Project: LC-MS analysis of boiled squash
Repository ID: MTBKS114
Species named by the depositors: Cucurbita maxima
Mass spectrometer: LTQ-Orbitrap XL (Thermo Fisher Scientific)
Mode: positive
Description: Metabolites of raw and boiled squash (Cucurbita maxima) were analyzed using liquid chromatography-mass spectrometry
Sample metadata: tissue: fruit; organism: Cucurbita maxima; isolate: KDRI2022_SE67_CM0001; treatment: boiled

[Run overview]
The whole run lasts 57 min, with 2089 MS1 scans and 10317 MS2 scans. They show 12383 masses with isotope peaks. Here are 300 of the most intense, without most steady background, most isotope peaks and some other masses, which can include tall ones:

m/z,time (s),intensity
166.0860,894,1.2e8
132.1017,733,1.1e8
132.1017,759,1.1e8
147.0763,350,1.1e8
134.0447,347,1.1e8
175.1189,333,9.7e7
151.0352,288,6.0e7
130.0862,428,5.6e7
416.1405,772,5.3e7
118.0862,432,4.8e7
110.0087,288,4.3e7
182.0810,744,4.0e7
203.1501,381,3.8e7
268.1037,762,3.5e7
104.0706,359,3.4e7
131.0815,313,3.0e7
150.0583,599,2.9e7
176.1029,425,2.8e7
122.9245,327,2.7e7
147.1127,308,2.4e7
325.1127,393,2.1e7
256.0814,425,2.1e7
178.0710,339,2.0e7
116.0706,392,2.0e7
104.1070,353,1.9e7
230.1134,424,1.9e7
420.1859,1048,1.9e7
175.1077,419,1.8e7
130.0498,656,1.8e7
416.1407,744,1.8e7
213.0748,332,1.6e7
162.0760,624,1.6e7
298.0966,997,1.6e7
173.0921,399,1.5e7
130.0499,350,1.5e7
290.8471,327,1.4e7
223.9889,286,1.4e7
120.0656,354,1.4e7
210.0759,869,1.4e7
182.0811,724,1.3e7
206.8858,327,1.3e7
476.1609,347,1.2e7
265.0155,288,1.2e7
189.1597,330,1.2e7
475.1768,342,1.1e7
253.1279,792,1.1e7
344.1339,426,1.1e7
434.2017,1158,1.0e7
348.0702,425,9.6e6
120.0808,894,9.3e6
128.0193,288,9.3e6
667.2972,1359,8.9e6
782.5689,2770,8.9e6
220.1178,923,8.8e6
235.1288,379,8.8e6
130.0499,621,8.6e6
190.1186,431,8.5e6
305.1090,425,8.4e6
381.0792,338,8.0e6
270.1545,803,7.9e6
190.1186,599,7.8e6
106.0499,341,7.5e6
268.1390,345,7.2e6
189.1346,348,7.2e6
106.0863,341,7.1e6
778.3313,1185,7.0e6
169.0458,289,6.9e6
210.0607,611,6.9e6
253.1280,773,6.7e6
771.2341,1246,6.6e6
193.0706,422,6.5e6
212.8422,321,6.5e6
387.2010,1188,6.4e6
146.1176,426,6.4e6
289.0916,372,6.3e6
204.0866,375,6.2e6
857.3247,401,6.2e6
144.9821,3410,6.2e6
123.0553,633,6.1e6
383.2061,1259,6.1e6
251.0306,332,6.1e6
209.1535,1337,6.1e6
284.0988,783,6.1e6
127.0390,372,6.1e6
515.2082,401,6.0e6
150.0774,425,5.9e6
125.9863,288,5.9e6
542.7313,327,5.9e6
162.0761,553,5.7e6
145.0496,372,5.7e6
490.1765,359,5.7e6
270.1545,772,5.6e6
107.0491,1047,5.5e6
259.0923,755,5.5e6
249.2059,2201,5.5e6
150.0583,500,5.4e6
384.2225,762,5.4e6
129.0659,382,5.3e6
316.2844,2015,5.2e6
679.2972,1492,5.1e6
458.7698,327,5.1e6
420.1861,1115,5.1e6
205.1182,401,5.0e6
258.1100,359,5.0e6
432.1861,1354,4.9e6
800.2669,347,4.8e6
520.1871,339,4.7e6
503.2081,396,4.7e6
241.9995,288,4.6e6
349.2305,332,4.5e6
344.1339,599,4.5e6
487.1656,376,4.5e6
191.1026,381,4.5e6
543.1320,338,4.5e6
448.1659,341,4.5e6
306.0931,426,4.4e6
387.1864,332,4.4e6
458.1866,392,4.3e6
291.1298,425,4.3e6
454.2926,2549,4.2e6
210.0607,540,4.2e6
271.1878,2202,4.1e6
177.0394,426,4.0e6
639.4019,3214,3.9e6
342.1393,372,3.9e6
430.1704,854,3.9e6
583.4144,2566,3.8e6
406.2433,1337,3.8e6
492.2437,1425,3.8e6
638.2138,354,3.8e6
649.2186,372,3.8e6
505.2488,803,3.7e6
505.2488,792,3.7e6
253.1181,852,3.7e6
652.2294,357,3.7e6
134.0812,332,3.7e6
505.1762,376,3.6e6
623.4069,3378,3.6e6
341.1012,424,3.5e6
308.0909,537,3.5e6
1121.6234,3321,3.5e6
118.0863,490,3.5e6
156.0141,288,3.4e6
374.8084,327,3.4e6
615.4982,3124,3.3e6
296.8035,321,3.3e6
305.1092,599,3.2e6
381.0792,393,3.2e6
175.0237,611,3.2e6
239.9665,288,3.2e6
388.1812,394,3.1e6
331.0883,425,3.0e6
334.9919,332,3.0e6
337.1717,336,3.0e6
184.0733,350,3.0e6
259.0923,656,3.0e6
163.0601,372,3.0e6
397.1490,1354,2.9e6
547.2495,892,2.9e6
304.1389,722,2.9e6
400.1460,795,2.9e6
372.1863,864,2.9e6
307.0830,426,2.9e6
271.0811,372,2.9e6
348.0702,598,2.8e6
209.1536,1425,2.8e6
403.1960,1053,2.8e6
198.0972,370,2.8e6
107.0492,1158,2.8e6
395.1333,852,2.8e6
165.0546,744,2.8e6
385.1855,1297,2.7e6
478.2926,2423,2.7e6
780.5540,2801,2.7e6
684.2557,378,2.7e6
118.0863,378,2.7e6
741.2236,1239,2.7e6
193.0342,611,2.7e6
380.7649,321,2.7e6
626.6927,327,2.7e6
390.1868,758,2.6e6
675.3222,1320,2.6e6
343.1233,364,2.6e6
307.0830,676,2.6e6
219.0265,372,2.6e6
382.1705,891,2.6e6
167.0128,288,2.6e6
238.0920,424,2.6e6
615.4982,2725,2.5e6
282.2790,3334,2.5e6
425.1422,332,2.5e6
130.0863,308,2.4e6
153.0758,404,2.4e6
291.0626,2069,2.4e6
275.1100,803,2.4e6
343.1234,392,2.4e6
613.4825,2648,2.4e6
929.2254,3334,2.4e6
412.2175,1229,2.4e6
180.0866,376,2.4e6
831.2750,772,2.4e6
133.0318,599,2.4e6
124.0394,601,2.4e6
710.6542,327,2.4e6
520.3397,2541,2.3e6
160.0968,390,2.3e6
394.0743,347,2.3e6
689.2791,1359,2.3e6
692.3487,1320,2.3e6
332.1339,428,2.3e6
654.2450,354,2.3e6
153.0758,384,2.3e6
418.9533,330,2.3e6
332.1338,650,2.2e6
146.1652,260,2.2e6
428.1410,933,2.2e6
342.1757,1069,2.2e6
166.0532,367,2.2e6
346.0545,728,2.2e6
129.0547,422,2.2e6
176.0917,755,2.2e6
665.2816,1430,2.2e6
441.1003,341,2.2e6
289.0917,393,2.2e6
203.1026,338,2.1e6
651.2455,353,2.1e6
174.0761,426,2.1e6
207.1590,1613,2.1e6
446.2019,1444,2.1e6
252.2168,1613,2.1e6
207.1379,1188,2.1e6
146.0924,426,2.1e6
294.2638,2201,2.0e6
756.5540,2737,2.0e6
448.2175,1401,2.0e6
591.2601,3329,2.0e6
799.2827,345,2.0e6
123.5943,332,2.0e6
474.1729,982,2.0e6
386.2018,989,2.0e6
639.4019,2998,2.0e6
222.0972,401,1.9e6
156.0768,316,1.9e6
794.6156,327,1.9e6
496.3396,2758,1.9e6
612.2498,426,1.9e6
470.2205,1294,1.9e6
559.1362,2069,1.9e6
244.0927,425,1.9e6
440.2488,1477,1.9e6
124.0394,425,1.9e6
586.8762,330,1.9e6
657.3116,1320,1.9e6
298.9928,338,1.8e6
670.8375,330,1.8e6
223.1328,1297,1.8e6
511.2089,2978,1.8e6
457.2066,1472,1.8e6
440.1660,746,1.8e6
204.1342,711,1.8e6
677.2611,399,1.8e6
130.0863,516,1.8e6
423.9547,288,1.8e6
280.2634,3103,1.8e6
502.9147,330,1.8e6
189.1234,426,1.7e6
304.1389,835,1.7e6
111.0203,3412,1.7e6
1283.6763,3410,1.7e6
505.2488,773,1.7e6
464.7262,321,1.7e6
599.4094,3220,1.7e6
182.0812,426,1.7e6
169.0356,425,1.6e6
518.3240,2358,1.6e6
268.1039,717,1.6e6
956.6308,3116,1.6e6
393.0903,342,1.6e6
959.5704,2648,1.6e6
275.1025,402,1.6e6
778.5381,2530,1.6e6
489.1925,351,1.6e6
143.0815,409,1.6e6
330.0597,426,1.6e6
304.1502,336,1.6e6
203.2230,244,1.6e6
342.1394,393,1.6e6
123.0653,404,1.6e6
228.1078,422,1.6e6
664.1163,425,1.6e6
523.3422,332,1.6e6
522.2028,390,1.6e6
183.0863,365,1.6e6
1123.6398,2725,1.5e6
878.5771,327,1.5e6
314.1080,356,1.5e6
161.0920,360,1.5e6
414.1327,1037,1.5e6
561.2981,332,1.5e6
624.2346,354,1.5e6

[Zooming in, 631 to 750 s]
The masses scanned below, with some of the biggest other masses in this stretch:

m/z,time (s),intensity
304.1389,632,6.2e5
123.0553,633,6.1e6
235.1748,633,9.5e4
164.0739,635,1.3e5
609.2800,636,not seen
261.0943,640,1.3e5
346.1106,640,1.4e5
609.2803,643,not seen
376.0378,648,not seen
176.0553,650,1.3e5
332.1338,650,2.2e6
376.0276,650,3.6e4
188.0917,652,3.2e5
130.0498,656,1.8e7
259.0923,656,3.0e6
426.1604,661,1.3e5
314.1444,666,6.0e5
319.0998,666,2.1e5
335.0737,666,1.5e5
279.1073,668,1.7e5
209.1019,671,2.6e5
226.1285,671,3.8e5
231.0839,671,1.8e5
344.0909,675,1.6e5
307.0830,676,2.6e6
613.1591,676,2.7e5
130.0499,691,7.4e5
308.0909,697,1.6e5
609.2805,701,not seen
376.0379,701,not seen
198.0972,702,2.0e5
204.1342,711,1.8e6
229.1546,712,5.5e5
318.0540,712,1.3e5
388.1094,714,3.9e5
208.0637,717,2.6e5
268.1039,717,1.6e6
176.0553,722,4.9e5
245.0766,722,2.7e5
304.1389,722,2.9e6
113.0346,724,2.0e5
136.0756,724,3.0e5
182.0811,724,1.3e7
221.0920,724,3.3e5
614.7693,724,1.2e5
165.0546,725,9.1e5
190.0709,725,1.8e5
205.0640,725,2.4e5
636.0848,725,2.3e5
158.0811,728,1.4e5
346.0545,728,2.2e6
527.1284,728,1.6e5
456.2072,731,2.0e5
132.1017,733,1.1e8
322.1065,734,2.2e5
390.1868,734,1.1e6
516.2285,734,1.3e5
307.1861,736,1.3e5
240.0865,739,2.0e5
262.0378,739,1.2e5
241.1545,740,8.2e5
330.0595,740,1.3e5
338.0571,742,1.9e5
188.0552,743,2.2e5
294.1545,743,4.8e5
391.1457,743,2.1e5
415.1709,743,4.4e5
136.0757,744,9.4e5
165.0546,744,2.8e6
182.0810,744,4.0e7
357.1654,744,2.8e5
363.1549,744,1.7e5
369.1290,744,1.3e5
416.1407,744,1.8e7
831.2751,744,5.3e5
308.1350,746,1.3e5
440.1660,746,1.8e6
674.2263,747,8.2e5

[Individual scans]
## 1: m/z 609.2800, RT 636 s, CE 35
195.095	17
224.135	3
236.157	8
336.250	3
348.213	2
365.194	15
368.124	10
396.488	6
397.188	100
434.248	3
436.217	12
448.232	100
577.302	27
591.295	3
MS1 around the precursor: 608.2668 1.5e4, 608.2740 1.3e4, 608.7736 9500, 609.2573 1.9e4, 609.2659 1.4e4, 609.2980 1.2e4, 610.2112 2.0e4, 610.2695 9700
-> [M+H]+ of C33H40N2O9; best candidate, uncertain: Reserpine, COC(=O)C1C2CC3c4[nH]c5cc(OC)ccc5c4CCN3CC2CC(OC(=O)c2cc(OC)c(OC)c(OC)c2)C1OC. This scan alone may not settle the call.
Fragment ions:
448.232: C24H34NO7+
Ranked candidates for C33H40N2O9 [M+H]+:
Reserpine, COC(=O)C1C2CC3c4[nH]c5cc(OC)ccc5c4CCN3CC2CC(OC(=O)c2cc(OC)c(OC)c(OC)c2)C1OC: 50%
Methoserpidine, COC(=O)C1C2CC3c4[nH]c5ccc(OC)cc5c4CCN3CC2CC(OC(=O)c2cc(OC)c(OC)c(OC)c2)C1OC: 8%
something else: 42%

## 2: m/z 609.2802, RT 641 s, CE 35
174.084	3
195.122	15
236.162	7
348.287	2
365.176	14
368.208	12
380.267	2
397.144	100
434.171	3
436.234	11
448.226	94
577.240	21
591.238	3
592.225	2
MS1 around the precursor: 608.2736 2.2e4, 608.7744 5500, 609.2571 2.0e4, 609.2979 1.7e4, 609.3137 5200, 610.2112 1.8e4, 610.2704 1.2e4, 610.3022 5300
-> Ion formula C33H41N2O9+; adduct and structure open. This scan alone may not settle the call.
Fragment ions:
448.226: C31H30NO2+
436.234: C23H34NO7+
368.208: C19H30NO6+
365.176: C23H25O4+
195.122: C8H19O5+

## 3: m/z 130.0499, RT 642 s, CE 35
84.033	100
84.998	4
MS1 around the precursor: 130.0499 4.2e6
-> Best ion formula, uncertain: C5H8NO3+. This scan alone may not settle the call. Much of the strong signal is not assigned to this ion.

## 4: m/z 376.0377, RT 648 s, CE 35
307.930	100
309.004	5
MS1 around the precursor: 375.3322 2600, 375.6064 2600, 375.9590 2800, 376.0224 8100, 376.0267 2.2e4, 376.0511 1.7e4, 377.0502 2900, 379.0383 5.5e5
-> Likely inorganic or metal-containing ion. This scan alone may not settle the call.

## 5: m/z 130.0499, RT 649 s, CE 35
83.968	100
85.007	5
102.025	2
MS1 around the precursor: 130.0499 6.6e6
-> Best ion formula, uncertain: C5H8NO3+. Much of the strong signal is not assigned to this ion.

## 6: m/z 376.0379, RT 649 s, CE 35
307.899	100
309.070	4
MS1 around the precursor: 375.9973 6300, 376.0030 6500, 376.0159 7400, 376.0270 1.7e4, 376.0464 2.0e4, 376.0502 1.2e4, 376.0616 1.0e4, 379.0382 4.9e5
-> Likely inorganic or metal-containing ion. This scan alone may not settle the call.

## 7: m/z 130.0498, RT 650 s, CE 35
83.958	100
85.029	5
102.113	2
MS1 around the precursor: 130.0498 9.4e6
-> Best ion formula, uncertain: C5H8NO3+. This scan alone may not settle the call. Much of the strong signal is not assigned to this ion.

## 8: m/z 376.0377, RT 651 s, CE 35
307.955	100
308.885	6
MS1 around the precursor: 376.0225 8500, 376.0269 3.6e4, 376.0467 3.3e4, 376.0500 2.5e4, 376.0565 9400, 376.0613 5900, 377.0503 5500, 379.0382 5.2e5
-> Likely inorganic or metal-containing ion. This scan alone may not settle the call.

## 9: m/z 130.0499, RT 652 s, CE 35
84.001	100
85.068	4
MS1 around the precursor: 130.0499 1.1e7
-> Best ion formula, uncertain: C5H8NO3+. This scan alone may not settle the call. Much of the strong signal is not assigned to this ion.

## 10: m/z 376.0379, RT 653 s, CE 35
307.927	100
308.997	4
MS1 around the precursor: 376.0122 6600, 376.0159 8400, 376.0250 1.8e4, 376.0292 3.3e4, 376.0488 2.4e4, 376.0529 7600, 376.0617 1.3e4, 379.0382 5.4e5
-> Likely inorganic or metal-containing ion. This scan alone may not settle the call.

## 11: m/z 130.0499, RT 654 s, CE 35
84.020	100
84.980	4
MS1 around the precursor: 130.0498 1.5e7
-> Best ion formula, uncertain: C5H8NO3+. This scan alone may not settle the call.

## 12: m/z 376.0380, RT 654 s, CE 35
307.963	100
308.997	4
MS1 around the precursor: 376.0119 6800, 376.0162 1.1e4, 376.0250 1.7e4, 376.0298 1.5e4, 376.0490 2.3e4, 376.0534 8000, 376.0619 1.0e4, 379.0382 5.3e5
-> Likely inorganic or metal-containing ion. This scan alone may not settle the call.

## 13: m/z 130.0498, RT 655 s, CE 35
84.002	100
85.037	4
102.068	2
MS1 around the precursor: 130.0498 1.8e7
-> Best ion formula, uncertain: C5H8NO3+. This scan alone may not settle the call. Much of the strong signal is not assigned to this ion.

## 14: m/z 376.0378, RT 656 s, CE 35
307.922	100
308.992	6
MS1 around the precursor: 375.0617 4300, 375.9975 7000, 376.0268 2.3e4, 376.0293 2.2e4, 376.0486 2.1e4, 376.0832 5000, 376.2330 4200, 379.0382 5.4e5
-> Best ion formula, uncertain: C15H17Cl3N3O2+. This scan alone may not settle the call. Much of the strong signal is not assigned to this ion.

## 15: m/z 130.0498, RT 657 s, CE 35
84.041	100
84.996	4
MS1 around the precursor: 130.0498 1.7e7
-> Best ion formula, uncertain: C5H8NO3+.

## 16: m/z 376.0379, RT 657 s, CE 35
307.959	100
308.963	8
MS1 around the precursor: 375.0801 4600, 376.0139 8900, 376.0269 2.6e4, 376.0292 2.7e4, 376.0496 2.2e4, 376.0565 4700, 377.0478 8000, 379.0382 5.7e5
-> Best ion formula, uncertain: C15H17Cl3N3O2+. This scan alone may not settle the call. Much of the strong signal is not assigned to this ion.

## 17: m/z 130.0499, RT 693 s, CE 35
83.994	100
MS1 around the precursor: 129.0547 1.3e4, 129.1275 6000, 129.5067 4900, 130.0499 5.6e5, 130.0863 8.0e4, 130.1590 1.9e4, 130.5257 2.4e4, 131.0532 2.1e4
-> Best ion formula, uncertain: C5H8NO3+. This scan alone may not settle the call. Much of the strong signal is not assigned to this ion.

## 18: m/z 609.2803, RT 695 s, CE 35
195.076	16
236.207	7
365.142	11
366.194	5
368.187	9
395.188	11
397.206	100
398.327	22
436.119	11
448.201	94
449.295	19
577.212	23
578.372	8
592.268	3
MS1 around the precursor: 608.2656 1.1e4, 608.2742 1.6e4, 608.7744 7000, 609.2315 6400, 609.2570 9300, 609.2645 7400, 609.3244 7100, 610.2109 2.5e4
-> Tentatively Reserpine, COC(=O)C1C2CC3c4[nH]c5cc(OC)ccc5c4CCN3CC2CC(OC(=O)c2cc(OC)c(OC)c(OC)c2)C1OC or a related isomer (C33H40N2O9, [M+H]+). This scan alone may not settle the call.
Fragment ions:
368.187: C22H26NO4+
365.142: C22H21O5+
195.076: C9H11N2O3+
Ranked candidates for C33H40N2O9 [M+H]+:
Reserpine, COC(=O)C1C2CC3c4[nH]c5cc(OC)ccc5c4CCN3CC2CC(OC(=O)c2cc(OC)c(OC)c(OC)c2)C1OC: 36%
Methoserpidine, COC(=O)C1C2CC3c4[nH]c5ccc(OC)cc5c4CCN3CC2CC(OC(=O)c2cc(OC)c(OC)c(OC)c2)C1OC: 21%
COC(=O)C1=C(OC)C(OC(=O)c2cc(OC)c(OC)c(OC)c2)CC2CN3CCC4c5ccc(OC)cc5NC4C3CC12: 3%
something else: 40%

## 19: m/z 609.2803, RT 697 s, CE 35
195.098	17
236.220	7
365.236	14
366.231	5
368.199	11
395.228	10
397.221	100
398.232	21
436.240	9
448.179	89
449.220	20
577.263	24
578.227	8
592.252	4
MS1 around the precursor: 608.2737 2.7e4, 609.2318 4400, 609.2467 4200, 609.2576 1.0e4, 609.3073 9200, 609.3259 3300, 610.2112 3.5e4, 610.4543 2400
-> [M+H]+ of C33H40N2O9; probably Reserpine, COC(=O)C1C2CC3c4[nH]c5cc(OC)ccc5c4CCN3CC2CC(OC(=O)c2cc(OC)c(OC)c(OC)c2)C1OC or a near isomer. This scan alone may not settle the call.
Fragment ions:
592.252: C33H38NO9+ loss of NH3
448.179: C26H26NO6+
398.232: C24H32NO4+
195.098: C6H15N2O5+
Ranked candidates for C33H40N2O9 [M+H]+:
Reserpine, COC(=O)C1C2CC3c4[nH]c5cc(OC)ccc5c4CCN3CC2CC(OC(=O)c2cc(OC)c(OC)c(OC)c2)C1OC: 40%
Methoserpidine, COC(=O)C1C2CC3c4[nH]c5ccc(OC)cc5c4CCN3CC2CC(OC(=O)c2cc(OC)c(OC)c(OC)c2)C1OC: 12%
COC(=O)C1C2CC3c4[nH]c5cc(CO)ccc5c4CCN3CC2CC(OC(=O)c2cc(OC)c(OC)c(OC)c2)C1OC: 3%
something else: 45%

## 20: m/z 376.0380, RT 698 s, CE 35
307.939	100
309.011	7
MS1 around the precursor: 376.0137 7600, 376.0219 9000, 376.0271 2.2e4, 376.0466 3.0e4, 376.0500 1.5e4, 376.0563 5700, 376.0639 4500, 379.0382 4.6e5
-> Best ion formula, uncertain: C15H17Cl3N3O2+. This scan alone may not settle the call. Much of the strong signal is not assigned to this ion.

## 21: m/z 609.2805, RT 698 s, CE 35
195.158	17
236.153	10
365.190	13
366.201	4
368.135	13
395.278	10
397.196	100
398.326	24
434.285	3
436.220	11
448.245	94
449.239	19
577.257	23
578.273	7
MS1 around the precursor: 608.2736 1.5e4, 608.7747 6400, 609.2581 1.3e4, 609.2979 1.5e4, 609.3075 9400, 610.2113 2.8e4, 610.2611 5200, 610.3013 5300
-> [M+H]+ of C33H40N2O9; best candidate, uncertain: Reserpine, COC(=O)C1C2CC3c4[nH]c5cc(OC)ccc5c4CCN3CC2CC(OC(=O)c2cc(OC)c(OC)c(OC)c2)C1OC. This scan alone may not settle the call.
Fragment ions:
577.257: C32H37N2O8+ loss of CH4O
368.135: C17H22NO8+
Ranked candidates for C33H40N2O9 [M+H]+:
Reserpine, COC(=O)C1C2CC3c4[nH]c5cc(OC)ccc5c4CCN3CC2CC(OC(=O)c2cc(OC)c(OC)c(OC)c2)C1OC: 51%
Methoserpidine, COC(=O)C1C2CC3c4[nH]c5ccc(OC)cc5c4CCN3CC2CC(OC(=O)c2cc(OC)c(OC)c(OC)c2)C1OC: 15%
something else: 34%

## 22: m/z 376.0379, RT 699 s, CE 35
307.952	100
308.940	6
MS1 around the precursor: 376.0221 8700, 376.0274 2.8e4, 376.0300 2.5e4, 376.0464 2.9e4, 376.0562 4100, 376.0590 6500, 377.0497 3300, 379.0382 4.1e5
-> Best ion formula, uncertain: C15H17Cl3N3O2+. This scan alone may not settle the call. Much of the strong signal is not assigned to this ion.

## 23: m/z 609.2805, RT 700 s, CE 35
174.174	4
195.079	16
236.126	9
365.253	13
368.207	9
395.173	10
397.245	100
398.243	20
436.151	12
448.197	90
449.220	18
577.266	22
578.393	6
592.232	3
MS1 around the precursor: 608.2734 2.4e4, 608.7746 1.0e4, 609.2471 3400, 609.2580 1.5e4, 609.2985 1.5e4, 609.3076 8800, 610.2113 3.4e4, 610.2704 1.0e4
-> Ion formula C33H41N2O9+; adduct and structure open. This scan alone may not settle the call.
Fragment ions:
448.197: C23H30NO8+
368.207: C19H30NO6+
195.079: C14H11O+

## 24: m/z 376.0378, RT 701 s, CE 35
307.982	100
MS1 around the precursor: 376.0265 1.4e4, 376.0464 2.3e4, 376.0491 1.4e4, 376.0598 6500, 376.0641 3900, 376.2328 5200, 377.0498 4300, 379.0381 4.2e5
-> Best ion formula, uncertain: C15H17Cl3N3O2+. This scan alone may not settle the call.

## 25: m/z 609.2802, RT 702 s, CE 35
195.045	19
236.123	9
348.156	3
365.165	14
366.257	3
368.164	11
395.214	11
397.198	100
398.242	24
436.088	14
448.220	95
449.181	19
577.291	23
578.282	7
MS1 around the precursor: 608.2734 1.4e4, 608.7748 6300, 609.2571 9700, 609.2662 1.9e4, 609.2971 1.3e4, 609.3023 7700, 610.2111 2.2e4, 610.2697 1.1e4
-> [M+H]+ of C33H40N2O9; probably Reserpine, COC(=O)C1C2CC3c4[nH]c5cc(OC)ccc5c4CCN3CC2CC(OC(=O)c2cc(OC)c(OC)c(OC)c2)C1OC or a near isomer. This scan alone may not settle the call.
Fragment ions:
449.181: C23H29O9+
368.164: C25H22NO2+
195.045: C13H7O2+
Ranked candidates for C33H40N2O9 [M+H]+:
Reserpine, COC(=O)C1C2CC3c4[nH]c5cc(OC)ccc5c4CCN3CC2CC(OC(=O)c2cc(OC)c(OC)c(OC)c2)C1OC: 40%
Methoserpidine, COC(=O)C1C2CC3c4[nH]c5ccc(OC)cc5c4CCN3CC2CC(OC(=O)c2cc(OC)c(OC)c(OC)c2)C1OC: 12%
COC(=O)C1C2CC3c4[nH]c5cc(CO)ccc5c4CCN3CC2CC(OC(=O)c2cc(OC)c(OC)c(OC)c2)C1OC: 3%
something else: 45%

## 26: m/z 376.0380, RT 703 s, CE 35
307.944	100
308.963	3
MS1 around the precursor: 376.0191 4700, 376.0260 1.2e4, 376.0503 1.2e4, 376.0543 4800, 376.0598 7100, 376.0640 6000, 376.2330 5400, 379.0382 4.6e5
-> Best ion formula, uncertain: C15H17Cl3N3O2+. This scan alone may not settle the call. Much of the strong signal is not assigned to this ion.

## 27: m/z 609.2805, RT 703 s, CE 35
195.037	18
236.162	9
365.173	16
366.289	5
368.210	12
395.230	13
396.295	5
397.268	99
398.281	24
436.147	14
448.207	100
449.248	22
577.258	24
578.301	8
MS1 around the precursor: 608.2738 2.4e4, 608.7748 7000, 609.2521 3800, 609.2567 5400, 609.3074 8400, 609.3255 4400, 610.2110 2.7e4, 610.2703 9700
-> [M+H]+ of C33H40N2O9; best candidate, uncertain: Reserpine, COC(=O)C1C2CC3c4[nH]c5cc(OC)ccc5c4CCN3CC2CC(OC(=O)c2cc(OC)c(OC)c(OC)c2)C1OC. This scan alone may not settle the call.
Fragment ions:
577.258: C32H37N2O8+ loss of CH4O
Ranked candidates for C33H40N2O9 [M+H]+:
Reserpine, COC(=O)C1C2CC3c4[nH]c5cc(OC)ccc5c4CCN3CC2CC(OC(=O)c2cc(OC)c(OC)c(OC)c2)C1OC: 58%
Methoserpidine, COC(=O)C1C2CC3c4[nH]c5ccc(OC)cc5c4CCN3CC2CC(OC(=O)c2cc(OC)c(OC)c(OC)c2)C1OC: 5%
something else: 37%

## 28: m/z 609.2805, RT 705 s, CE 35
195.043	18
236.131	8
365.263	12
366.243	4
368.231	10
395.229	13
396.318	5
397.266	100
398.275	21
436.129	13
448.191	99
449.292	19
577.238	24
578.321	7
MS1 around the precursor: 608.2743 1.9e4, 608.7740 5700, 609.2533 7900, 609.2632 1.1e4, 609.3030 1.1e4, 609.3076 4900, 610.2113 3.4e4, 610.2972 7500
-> [M+H]+ of C33H40N2O9; best candidate, uncertain: Reserpine, COC(=O)C1C2CC3c4[nH]c5cc(OC)ccc5c4CCN3CC2CC(OC(=O)c2cc(OC)c(OC)c(OC)c2)C1OC. This scan alone may not settle the call.
Fragment ions:
448.191: C30H26NO3+
366.243: C24H32NO2+
195.043: C13H7O2+
Ranked candidates for C33H40N2O9 [M+H]+:
Reserpine, COC(=O)C1C2CC3c4[nH]c5cc(OC)ccc5c4CCN3CC2CC(OC(=O)c2cc(OC)c(OC)c(OC)c2)C1OC: 51%
Methoserpidine, COC(=O)C1C2CC3c4[nH]c5ccc(OC)cc5c4CCN3CC2CC(OC(=O)c2cc(OC)c(OC)c(OC)c2)C1OC: 16%
something else: 33%

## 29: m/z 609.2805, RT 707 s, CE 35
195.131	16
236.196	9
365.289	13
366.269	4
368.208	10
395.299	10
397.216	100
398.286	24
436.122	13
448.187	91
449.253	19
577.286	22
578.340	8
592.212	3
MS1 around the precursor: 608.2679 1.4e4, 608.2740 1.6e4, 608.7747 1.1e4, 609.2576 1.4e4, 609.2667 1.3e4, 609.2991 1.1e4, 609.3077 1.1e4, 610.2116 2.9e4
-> [M+H]+ of C33H40N2O9; best candidate, uncertain: Reserpine, COC(=O)C1C2CC3c4[nH]c5cc(OC)ccc5c4CCN3CC2CC(OC(=O)c2cc(OC)c(OC)c(OC)c2)C1OC.
Fragment ions:
398.286: C29H36N+
368.208: C19H30NO6+
Ranked candidates for C33H40N2O9 [M+H]+:
Reserpine, COC(=O)C1C2CC3c4[nH]c5cc(OC)ccc5c4CCN3CC2CC(OC(=O)c2cc(OC)c(OC)c(OC)c2)C1OC: 62%
Methoserpidine, COC(=O)C1C2CC3c4[nH]c5ccc(OC)cc5c4CCN3CC2CC(OC(=O)c2cc(OC)c(OC)c(OC)c2)C1OC: 7%
something else: 31%

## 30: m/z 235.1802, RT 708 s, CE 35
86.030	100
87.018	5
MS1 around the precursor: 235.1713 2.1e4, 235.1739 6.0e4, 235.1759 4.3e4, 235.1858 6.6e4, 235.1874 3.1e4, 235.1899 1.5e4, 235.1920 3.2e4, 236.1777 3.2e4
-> Best ion formula, uncertain: C14H23N2O+. Much of the strong signal is not assigned to this ion.

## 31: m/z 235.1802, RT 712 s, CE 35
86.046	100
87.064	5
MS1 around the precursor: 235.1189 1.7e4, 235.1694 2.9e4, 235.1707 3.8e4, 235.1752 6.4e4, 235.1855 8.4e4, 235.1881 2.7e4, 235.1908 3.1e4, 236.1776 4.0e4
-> Best ion formula, uncertain: C14H23N2O+. Much of the strong signal is not assigned to this ion.

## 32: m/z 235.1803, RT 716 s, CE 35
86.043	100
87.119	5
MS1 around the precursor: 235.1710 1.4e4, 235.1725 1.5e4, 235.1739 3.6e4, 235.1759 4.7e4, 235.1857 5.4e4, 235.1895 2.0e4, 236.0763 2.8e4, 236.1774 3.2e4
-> Best ion formula, uncertain: C14H23N2O+. Much of the strong signal is not assigned to this ion.

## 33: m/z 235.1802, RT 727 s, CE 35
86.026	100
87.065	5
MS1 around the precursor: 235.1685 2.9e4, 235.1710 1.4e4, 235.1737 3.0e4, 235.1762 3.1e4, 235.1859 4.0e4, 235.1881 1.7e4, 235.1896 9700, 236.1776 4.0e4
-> Best ion formula, uncertain: C14H23N2O+. Much of the strong signal is not assigned to this ion.

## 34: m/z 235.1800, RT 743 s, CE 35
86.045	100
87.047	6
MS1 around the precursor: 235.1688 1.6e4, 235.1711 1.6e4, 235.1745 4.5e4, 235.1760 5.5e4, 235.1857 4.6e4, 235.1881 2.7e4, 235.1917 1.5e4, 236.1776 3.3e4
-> Best ion formula, uncertain: C14H23N2O+. Much of the strong signal is not assigned to this ion.

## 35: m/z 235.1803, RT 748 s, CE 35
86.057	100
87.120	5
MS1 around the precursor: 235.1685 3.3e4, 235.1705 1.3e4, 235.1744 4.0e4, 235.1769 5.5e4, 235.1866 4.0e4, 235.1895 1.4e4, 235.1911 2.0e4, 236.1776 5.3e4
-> Best ion formula, uncertain: C14H23N2O+. Much of the strong signal is not assigned to this ion.

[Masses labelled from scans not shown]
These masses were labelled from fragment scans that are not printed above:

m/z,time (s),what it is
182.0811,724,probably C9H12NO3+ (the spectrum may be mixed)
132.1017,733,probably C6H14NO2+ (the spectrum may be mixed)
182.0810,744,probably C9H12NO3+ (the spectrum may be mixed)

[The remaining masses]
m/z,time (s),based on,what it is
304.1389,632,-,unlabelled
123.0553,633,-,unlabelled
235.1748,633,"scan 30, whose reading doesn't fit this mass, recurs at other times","unlabelled (perhaps background, or a peak's tail)"
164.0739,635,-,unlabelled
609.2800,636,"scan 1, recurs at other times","tentatively Reserpine, C33H40N2O9 [M+H]+, often an added standard (not in the survey scan, so doubtful) (perhaps background, or a peak's tail)"
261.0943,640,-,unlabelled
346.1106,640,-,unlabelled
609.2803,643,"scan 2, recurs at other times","probably C33H41N2O9+ (not in the survey scan, so doubtful) (perhaps background, or a peak's tail)"
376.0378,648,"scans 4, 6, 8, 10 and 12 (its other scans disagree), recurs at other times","probably an inorganic or metal-containing ion (not in the survey scan, so doubtful) (perhaps background, or a peak's tail)"
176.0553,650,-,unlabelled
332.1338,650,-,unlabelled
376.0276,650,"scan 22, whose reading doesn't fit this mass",unlabelled
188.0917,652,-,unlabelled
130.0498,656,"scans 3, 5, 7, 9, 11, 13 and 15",tentatively C5H8NO3+ (the spectrum may be mixed)
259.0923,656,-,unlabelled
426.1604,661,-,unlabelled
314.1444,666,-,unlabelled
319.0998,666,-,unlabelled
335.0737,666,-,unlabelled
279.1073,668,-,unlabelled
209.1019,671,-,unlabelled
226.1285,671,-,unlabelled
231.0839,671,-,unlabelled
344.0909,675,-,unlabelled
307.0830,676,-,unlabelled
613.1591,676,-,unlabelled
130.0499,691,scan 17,tentatively C5H8NO3+ (the spectrum may be mixed)
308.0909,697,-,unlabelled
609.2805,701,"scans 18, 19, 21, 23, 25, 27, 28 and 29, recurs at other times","likely Reserpine or an isomer, C33H40N2O9 [M+H]+, often an added standard (not in the survey scan, so doubtful) (perhaps background, or a peak's tail)"
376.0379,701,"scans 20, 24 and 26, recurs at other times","tentatively C15H17Cl3N3O2+ (the spectrum may be mixed) (not in the survey scan, so doubtful) (perhaps background, or a peak's tail)"
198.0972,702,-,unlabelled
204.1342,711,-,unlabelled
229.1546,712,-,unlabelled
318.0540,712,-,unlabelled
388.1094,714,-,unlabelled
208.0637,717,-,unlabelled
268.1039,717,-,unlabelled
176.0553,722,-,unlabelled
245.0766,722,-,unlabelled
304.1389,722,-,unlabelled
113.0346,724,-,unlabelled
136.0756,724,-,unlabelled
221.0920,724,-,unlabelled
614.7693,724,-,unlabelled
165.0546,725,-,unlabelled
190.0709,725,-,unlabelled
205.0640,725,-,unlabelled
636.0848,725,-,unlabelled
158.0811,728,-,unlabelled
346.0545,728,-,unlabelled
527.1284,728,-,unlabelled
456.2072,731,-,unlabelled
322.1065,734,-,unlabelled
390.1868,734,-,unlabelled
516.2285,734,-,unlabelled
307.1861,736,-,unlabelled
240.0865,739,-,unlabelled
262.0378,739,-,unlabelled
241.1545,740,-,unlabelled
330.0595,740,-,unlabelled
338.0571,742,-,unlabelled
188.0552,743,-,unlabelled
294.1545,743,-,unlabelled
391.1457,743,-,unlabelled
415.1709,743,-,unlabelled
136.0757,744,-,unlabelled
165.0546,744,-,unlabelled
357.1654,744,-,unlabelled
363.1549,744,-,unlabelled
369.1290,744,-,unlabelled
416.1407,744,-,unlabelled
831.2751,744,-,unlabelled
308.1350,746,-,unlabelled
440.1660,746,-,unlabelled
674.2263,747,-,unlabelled